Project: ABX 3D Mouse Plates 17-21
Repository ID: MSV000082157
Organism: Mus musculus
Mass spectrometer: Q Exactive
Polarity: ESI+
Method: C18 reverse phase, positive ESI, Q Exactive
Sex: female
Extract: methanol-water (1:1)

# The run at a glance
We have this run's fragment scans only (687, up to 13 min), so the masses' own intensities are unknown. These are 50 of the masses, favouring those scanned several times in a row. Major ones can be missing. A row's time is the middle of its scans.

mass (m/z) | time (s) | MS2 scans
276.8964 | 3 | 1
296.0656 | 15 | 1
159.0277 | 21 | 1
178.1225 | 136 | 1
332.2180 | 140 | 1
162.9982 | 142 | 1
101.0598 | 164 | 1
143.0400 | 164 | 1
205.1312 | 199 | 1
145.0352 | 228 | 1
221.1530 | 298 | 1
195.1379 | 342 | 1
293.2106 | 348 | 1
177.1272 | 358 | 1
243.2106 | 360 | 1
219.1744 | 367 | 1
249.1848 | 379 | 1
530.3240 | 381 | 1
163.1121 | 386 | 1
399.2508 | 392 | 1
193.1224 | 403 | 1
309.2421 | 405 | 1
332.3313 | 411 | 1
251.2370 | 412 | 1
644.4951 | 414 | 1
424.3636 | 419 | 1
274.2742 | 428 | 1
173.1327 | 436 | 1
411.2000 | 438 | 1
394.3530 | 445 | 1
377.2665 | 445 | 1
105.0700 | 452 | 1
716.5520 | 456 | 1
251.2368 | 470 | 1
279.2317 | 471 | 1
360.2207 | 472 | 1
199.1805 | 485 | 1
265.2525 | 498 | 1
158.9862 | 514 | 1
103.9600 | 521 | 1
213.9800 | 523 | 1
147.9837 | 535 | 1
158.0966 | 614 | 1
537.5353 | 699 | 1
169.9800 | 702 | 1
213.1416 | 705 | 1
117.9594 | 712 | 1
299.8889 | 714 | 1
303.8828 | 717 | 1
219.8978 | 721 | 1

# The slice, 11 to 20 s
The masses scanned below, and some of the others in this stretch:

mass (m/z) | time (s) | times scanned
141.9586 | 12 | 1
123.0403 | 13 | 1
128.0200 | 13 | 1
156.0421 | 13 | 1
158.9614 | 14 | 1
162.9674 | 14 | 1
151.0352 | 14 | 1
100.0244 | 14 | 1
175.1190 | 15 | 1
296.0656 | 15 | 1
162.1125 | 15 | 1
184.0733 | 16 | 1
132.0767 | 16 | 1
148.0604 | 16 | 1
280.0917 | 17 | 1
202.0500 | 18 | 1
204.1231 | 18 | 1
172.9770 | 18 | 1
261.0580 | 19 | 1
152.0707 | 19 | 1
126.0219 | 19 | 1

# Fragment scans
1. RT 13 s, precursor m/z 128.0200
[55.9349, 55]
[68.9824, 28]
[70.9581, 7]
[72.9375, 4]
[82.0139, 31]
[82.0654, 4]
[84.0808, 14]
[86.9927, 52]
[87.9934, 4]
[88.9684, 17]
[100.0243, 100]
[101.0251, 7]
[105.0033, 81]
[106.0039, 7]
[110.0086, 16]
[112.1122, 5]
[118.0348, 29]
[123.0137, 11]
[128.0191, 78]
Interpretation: Likely magnesium adduct ion: MgC3H6NO3+. (p = 0.73)

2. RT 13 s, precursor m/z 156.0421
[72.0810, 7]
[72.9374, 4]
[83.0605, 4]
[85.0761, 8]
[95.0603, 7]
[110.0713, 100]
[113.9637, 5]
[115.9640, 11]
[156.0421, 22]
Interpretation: Reads as inorganic or metal-containing ion. This scan alone may not settle the call. (p = 0.78)

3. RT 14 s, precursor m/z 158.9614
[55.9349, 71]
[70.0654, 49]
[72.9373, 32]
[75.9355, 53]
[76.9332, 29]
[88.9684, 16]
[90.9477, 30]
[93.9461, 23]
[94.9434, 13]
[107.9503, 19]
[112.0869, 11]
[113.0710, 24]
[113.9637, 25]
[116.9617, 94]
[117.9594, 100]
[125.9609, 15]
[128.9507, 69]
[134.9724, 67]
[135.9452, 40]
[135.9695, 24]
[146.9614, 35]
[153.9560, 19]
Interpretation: Reads as salt cluster ion. (p = 0.80)

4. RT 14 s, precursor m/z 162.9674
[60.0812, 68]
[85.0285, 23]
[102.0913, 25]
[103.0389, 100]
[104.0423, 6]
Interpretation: Reads as inorganic or metal-containing ion. This scan alone may not settle the call. (p = 0.78)

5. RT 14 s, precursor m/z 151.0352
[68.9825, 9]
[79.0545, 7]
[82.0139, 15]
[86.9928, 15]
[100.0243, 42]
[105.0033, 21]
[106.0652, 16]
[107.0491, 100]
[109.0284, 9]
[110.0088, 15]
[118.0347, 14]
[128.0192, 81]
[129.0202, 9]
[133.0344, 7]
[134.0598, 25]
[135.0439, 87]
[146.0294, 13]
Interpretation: Likely magnesium adduct ion: MgC5H7N2O2+. This scan alone may not settle the call. (p = 0.77)

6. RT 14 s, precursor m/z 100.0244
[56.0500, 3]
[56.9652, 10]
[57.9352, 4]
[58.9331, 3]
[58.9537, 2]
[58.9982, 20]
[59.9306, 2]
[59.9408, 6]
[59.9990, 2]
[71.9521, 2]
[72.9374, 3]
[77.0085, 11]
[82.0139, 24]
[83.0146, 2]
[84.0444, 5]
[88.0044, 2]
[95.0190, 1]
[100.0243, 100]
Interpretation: Precursor loses H2O to 82.0139. Formula: undetermined. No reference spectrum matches.

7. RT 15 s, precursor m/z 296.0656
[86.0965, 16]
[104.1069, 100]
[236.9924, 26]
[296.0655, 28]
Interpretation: Likely Glycero-3-phosphocholine, C[N+](C)(C)CCOP(=O)([O-])OCC(O)CO (C8H20NO6P, [M+K]+). (p = 0.87).
Structure candidates for C8H20NO6P [M+K]+, most likely first:
- 87% Glycero-3-phosphocholine, C[N+](C)(C)CCOP(=O)([O-])OCC(O)CO
- 13% not listed
Annotated peaks:
- 86.0965 C5H12N+
- 104.1069 C5H14NO+ choline
- 236.9924 C5H11KO6P+ from *CCOP(=O)([O-])OCC(O)CO
- 296.0655 precursor

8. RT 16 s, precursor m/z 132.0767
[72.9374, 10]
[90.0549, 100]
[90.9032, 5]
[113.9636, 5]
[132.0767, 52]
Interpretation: Likely Creatine, CN(CC(=O)O)C(=N)N (C4H9N3O2, [M+H]+). (p = 0.84). Likely class: Carboxylic acids and derivatives.
Structure candidates for C4H9N3O2 [M+H]+, most likely first:
- 84% Creatine, CN(CC(=O)O)C(=N)N
- 16% not listed
Annotated peaks:
- 90.0549 C3H8NO2+ (CH2N2 lost)
- 132.0767 precursor

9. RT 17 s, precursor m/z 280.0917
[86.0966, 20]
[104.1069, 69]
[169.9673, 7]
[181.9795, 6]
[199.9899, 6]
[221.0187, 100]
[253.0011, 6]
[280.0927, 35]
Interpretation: Comes out with scan 7, and the two masses fit one molecule, C8H20NO6P, as [M+K]+ there and [M+Na]+ here. C8H20NO6P, seen as [M+Na]+; assigned to Glycero-3-phosphocholine, C[N+](C)(C)CCOP(=O)([O-])OCC(O)CO. (p = 0.97). Likely class: Glycerophospholipids.
Structure candidates for C8H20NO6P [M+Na]+, most likely first:
- 97% Glycero-3-phosphocholine, C[N+](C)(C)CCOP(=O)([O-])OCC(O)CO
- 3% not listed
Annotated peaks:
- 86.0966 C5H12N+
- 104.1069 C5H14NO+ choline
- 221.0187 C5H11NaO6P+ from *CCOP(=O)([O-])OCC(O)CO
- 280.0927 precursor

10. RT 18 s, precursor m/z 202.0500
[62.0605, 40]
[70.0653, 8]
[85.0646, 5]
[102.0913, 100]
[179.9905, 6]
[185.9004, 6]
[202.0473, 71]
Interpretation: Best ion formula, uncertain: C11H8NO3+. Another ion of the same compound would help confirm this.

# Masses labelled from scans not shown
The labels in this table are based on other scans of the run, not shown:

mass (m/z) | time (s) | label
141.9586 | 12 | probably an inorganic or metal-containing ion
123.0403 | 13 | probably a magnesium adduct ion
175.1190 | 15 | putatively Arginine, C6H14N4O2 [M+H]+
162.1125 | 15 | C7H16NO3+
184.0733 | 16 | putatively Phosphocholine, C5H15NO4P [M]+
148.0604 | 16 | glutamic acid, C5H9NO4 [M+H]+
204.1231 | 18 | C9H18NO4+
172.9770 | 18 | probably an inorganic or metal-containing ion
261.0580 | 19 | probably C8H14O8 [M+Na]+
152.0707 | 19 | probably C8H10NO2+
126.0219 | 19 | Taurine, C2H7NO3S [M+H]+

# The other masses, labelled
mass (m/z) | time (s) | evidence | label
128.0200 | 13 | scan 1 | probably a magnesium adduct ion
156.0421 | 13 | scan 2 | probably an inorganic or metal-containing ion
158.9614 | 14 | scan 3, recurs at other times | probably a salt cluster ion (perhaps background, or a peak's tail)
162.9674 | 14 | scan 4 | probably an inorganic or metal-containing ion
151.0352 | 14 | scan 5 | probably a magnesium adduct ion
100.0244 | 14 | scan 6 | unknown
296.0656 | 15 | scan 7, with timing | probably [M+K]+ of the molecule that gives 280.0917 (Glycero-3-phosphocholine)
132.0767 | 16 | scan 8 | likely Creatine, C4H9N3O2 [M+H]+
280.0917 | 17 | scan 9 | Glycero-3-phosphocholine, C8H20NO6P [M+Na]+
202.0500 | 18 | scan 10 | tentatively C11H8NO3+

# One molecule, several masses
- At 17 s, 2 masses probably come from one molecule, Glycero-3-phosphocholine (C8H20NO6P): 280.0917 [M+Na]+ and 296.0656 [M+K]+.